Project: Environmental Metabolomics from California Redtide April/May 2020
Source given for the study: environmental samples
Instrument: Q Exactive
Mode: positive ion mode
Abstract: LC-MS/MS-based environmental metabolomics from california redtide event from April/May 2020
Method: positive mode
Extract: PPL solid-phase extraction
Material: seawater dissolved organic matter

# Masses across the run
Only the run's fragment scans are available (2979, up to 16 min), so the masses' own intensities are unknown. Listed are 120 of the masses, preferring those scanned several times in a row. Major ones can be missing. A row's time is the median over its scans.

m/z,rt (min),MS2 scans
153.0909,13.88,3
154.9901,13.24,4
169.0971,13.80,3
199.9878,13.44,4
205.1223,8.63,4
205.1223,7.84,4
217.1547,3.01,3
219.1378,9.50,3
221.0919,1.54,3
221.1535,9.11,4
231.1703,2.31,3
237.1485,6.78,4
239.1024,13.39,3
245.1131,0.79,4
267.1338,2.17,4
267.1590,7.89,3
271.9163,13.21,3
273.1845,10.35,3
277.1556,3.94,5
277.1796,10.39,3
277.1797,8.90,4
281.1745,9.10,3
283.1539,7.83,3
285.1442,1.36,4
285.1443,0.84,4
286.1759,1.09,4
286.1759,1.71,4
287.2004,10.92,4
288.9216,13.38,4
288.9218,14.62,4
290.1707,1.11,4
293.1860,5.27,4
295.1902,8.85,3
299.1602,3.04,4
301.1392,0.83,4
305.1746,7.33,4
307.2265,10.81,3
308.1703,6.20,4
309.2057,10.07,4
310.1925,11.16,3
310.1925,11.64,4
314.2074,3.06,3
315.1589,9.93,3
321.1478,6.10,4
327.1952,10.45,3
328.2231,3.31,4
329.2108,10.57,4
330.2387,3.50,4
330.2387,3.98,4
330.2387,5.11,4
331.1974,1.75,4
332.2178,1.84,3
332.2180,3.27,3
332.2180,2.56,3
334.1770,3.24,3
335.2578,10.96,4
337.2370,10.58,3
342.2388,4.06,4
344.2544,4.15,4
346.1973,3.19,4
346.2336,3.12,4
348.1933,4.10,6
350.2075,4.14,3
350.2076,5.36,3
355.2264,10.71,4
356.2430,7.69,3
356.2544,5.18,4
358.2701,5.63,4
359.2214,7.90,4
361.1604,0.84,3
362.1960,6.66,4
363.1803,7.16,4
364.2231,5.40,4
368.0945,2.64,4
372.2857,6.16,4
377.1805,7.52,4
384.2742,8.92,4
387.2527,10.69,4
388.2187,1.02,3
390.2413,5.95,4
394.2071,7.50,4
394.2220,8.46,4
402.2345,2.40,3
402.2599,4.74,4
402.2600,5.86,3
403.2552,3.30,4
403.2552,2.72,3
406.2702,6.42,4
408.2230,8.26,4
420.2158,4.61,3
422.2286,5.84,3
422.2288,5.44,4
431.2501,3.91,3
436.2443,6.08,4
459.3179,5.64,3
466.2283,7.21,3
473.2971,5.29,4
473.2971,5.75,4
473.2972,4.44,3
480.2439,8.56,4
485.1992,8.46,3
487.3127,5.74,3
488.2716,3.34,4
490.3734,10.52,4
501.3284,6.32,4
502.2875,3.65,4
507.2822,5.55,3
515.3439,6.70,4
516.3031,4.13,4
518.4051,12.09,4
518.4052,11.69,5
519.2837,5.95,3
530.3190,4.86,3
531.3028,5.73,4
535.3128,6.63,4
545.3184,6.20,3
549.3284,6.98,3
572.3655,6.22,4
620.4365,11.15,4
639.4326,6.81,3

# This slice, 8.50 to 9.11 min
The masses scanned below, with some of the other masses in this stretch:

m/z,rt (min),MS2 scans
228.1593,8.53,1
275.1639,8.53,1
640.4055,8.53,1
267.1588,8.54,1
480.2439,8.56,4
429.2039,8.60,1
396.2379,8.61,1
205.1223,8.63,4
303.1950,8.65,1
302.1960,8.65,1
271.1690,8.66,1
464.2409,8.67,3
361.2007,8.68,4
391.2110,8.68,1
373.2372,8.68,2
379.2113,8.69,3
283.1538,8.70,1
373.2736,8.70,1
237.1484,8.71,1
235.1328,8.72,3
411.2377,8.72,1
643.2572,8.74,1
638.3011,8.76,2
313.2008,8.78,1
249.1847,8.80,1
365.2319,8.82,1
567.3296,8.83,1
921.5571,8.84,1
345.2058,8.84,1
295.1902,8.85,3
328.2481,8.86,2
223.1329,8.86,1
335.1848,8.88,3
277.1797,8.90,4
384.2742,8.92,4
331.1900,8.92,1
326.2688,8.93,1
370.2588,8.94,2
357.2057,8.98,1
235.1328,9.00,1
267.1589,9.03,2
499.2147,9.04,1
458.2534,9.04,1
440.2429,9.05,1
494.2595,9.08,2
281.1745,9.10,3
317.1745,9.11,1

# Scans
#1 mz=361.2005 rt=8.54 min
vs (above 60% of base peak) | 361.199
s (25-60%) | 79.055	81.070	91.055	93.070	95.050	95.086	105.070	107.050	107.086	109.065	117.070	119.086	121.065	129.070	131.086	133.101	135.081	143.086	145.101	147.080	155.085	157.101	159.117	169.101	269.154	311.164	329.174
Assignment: Fragment formulas: 119.086 C9H11+, 109.065 C7H9O+, 105.070 C8H9+, 93.070 C7H9+, 91.055 C7H7+, 81.070 C6H9+. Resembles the [M+H]+ spectrum of Hydrocortisone (CC12CCC(=O)C=C1CCC1C2C(O)CC2(C)C1CCC2(O)C(=O)CO, m/z 363.2166); the precursor differs by -H2. Ion C21H29O5+, neutral C21H28O5. The link is tentative.

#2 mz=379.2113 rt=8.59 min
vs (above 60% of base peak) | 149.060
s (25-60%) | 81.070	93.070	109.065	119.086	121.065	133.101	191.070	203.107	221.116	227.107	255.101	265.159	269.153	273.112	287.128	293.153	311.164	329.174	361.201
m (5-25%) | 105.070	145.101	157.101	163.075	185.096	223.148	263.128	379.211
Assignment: Peaks explained: 293.153 C20H21O2+, 149.060 C9H9O2+. Ion formula C21H31O6+; adduct and structure open.

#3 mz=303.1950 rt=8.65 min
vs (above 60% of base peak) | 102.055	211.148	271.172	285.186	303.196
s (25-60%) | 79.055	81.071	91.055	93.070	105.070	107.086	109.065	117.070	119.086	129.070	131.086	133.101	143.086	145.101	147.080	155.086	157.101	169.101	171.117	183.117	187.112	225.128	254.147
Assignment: Losses from the precursor: H2O to 285.186. Peaks explained: 285.186 C19H25O2+, 211.148 C16H19+, 169.101 C13H13+. Ion formula C19H27O3+; adduct and structure open.

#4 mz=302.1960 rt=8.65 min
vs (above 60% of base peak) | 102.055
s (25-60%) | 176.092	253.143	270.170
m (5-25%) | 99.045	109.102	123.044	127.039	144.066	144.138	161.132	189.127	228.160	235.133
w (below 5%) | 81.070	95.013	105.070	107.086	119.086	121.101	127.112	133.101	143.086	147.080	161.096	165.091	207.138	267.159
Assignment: Fragment formulas: 253.143 C14H21O4+, 176.092 C7H14NO4+, 102.055 C4H8NO2+. Ion C15H28NO5+, likely [M+H]+ of C15H27NO5; structure open.

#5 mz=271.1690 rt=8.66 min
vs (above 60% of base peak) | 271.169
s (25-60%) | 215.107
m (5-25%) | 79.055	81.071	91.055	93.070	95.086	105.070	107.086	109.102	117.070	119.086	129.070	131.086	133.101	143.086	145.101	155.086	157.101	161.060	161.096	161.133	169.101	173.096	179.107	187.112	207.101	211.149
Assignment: Fragments: 215.107 C14H15O2+, 187.112 C13H15O+, 173.096 C12H13O+, 161.060 C10H9O2+. Ion formula C18H23O2+; adduct and structure open.

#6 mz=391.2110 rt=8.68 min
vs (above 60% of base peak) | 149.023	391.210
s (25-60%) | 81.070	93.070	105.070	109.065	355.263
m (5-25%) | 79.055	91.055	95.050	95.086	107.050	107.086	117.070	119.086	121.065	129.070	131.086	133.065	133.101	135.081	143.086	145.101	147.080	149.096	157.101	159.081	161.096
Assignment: Ion formula C22H31O6+; adduct and structure open. Another ion of the same compound would help confirm this.

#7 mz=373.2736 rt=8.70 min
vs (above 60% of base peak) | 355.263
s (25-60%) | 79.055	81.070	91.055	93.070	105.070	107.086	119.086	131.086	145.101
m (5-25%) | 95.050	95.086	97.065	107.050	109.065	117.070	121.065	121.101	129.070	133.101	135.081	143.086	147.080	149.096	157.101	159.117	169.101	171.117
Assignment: Ion formula C24H37O3+; adduct and structure open.

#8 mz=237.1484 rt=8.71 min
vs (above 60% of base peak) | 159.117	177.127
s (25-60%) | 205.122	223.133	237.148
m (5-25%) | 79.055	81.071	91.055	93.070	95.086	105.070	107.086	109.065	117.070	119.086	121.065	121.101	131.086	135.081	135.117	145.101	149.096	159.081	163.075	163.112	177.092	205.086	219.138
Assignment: Ion C14H21O3+, likely [M+H]+ of C14H20O3; structure open.

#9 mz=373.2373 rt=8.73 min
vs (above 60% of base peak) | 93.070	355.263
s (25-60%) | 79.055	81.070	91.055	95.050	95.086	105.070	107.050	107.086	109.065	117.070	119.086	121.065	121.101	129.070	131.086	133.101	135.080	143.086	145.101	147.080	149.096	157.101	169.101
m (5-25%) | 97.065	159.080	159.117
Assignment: Fragment formulas: 145.101 C11H13+, 131.086 C10H11+, 105.070 C8H9+, 93.070 C7H9+, 91.055 C7H7+, 79.055 C6H7+. Ion C23H33O4+, likely [M+H]+ of C23H32O4; structure open.
Chance of each structure for C23H32O4 [M+H]+: Prorenoate, CC12CCC(=O)C=C1C1CC1C1C2CCC2(C)C1CCC2(O)CCC(=O)O: 16%; CCC=CCC(O)C=CC=CCC=CC=CC(C=O)CC=CCCOC=O: 6%; other: 78%

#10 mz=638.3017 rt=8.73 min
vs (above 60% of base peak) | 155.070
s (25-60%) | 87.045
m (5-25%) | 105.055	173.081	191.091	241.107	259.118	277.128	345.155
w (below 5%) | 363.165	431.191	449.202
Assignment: [M+NH4]+ of C28H44O15, probably CC(O)CC(=O)OC(C)CC(=O)OC(C)CC(=O)OC(C)CC(=O)OC(C)CC(=O)OC(C)CC(=O)OC(C)CC(=O)O. Class: Carboxylic acids and derivatives.
Chance of each structure for C28H44O15 [M+NH4]+: CC(O)CC(=O)OC(C)CC(=O)OC(C)CC(=O)OC(C)CC(=O)OC(C)CC(=O)OC(C)CC(=O)OC(C)CC(=O)O: 75%; other: 25%

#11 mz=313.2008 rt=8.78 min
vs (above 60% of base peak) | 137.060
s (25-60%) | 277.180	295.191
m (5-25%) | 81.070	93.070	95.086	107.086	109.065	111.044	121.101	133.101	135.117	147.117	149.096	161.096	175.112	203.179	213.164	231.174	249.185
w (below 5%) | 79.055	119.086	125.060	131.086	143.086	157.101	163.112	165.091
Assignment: Ion formula C17H29O5+; adduct and structure open.

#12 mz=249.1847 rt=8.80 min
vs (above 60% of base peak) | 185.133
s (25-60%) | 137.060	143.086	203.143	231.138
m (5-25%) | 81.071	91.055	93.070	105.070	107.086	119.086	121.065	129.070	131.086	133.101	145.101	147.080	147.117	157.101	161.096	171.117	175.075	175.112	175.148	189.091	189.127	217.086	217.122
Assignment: Ion formula C16H25O2+; adduct and structure open.

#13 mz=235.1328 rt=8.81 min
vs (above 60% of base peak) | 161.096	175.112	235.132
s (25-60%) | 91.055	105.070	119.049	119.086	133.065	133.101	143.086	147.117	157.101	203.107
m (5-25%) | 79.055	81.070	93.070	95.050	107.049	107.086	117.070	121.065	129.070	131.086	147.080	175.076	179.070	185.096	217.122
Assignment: Peaks explained: 175.112 C12H15O+, 161.096 C11H13O+, 133.101 C10H13+, 119.049 C8H7O+. Ion formula C14H19O3+; adduct and structure open.

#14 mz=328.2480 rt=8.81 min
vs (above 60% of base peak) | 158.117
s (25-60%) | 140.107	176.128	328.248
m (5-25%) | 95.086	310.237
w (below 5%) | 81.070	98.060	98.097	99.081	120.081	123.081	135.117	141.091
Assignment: Assigned product ions: 176.128 C8H18NO3+, 158.117 C8H16NO2+, 140.107 C8H14NO+. C18H33NO4, [M+H]+: CC(C)CC1NC(=O)CCCCCCCC(C)OC(=O)CC1O or an isomer (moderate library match).

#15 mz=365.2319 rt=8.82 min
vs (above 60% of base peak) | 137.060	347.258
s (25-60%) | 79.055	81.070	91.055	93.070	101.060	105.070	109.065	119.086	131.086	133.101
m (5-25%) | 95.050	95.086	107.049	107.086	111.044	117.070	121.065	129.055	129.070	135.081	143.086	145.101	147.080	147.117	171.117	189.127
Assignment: Assigned product ions: 137.060 C8H9O2+, 93.070 C7H9+, 91.055 C7H7+, 81.070 C6H9+. Ion C21H33O5+, likely [M+H]+ of C21H32O5; structure open.

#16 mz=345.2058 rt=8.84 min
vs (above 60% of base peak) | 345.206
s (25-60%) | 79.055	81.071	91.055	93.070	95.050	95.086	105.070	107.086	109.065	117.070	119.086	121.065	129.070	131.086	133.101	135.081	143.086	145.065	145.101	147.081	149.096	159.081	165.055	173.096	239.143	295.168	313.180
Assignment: Ion formula C21H29O4+; adduct and structure open.

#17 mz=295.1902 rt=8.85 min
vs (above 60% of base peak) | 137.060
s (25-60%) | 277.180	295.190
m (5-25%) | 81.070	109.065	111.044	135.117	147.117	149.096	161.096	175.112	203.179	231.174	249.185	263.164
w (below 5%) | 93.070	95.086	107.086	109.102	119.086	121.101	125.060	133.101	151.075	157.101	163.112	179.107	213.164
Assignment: Ion C17H27O4+, likely [M+H]+ of C17H26O4; structure open.

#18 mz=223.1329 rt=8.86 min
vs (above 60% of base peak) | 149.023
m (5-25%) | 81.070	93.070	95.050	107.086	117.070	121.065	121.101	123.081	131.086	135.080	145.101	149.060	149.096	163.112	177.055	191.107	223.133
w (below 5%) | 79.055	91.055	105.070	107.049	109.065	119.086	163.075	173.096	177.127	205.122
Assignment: Losses from the precursor: CH4O to 191.107, C2H4O2 to 163.112. Fragments: 163.112 C11H15O+, 149.096 C10H13O+, 145.101 C11H13+. Ion C13H19O3+, likely [M+H]+ of C13H18O3; structure open. Some main peaks are unassigned, so the spectrum may be mixed.

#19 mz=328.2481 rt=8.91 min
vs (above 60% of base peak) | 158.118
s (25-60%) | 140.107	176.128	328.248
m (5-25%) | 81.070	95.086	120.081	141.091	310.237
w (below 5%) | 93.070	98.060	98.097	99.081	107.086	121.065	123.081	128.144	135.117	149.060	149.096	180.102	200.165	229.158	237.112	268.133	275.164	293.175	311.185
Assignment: Assigned ions: 176.128 C8H18NO3+, 158.118 C8H16NO2+. C18H33NO4, [M+H]+: CC(C)CC1NC(=O)CCCCCCCC(C)OC(=O)CC1O or an isomer (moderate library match).

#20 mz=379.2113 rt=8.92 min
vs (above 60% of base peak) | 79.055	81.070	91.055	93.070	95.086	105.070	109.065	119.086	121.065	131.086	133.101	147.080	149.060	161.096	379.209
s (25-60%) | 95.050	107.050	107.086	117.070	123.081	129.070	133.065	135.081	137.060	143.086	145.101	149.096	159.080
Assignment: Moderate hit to 18-hydroxycortisol, CC12CCC(=O)C=C1CCC1C2C(O)CC2(CO)C1CCC2(O)C(=O)CO; C21H30O6 as [M+H]+. The formula is firmer than the structure. Could also be 6-beta-Hydroxycortisol (CC12CCC(=O)C=C1C(O)CC1C2C(O)CC2(C)C1CCC2(O)C(=O)CO).

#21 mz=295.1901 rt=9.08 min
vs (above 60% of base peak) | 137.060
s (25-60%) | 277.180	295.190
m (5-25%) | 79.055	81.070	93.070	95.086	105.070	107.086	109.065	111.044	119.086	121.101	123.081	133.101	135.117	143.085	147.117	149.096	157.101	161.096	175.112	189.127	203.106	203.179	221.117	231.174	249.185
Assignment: Ion C17H27O4+, likely [M+H]+ of C17H26O4; structure open.

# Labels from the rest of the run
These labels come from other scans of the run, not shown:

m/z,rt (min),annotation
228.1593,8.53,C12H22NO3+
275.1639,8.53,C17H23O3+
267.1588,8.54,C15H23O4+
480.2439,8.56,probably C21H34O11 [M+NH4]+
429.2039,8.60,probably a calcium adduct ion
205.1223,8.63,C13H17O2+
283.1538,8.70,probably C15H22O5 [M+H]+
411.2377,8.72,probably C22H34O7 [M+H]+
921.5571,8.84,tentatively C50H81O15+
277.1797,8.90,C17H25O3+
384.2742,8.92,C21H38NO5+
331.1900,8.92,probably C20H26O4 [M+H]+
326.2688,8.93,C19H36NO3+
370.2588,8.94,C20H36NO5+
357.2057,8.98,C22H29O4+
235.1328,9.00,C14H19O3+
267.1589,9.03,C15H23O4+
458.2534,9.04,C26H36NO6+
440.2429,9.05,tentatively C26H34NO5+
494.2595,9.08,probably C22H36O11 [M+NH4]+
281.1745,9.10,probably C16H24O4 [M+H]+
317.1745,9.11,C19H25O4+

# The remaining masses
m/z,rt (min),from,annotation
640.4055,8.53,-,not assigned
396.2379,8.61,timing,probably [M+NH4]+ of the molecule that gives 379.2113 (tentatively 18-hydroxycortisol or an isomer)
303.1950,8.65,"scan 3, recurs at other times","C19H27O3+ (perhaps background, or a peak's tail)"
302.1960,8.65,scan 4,probably C15H27NO5 [M+H]+
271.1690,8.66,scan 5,C18H23O2+
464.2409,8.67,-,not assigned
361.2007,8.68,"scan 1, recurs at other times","probably C21H28O5 [M+H]+ (perhaps background, or a peak's tail)"
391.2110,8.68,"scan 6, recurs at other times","probably C22H31O6+ (perhaps background, or a peak's tail)"
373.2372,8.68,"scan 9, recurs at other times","probably C23H32O4 [M+H]+ (perhaps background, or a peak's tail)"
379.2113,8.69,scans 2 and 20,"tentatively 18-hydroxycortisol or an isomer, C21H30O6 [M+H]+"
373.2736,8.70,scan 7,C24H37O3+
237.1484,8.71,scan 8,probably C14H20O3 [M+H]+
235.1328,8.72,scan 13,C14H19O3+
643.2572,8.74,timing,"probably [M+Na]+ of the molecule that gives 638.3011 (C28H44O15), usually a lab contaminant"
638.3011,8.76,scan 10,"likely CC(O)CC(=O)OC(C)CC(=O)OC(C)CC(=O)OC(C)CC(=O)OC(C)CC(=O)OC(C)CC(=O)OC(C)CC(=O)O, C28H44O15 [M+NH4]+, usually a lab contaminant"
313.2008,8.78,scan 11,C17H29O5+
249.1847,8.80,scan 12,C16H25O2+
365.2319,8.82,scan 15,probably C21H32O5 [M+H]+
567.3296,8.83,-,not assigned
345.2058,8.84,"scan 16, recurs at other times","C21H29O4+ (perhaps background, or a peak's tail)"
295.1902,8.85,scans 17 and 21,probably C17H26O4 [M+H]+
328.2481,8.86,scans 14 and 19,"tentatively CC(C)CC1NC(=O)CCCCCCCC(C)OC(=O)CC1O or an isomer, C18H33NO4 [M+H]+"
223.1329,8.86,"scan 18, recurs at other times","probably C13H18O3 [M+H]+ (the spectrum may be mixed) (perhaps background, or a peak's tail)"
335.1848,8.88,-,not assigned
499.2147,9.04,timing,probably [M+Na]+ of the molecule that gives 494.2595 (C22H36O11)

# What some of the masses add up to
- At 8.69 min, 2 masses probably come from one molecule, tentatively 18-hydroxycortisol or an isomer (C21H30O6): 379.2113 [M+H]+ and 396.2379 [M+NH4]+.
- At 8.76 min, 2 masses probably come from one molecule, likely CC(O)CC(=O)OC(C)CC(=O)OC(C)CC(=O)OC(C)CC(=O)OC(C)CC(=O)OC(C)CC(=O)OC(C)CC(=O)O (C28H44O15), usually a lab contaminant: 638.3011 [M+NH4]+ and 643.2572 [M+Na]+.
- At 9.08 min, 2 masses probably come from one molecule, C22H36O11: 494.2595 [M+NH4]+ and 499.2147 [M+Na]+.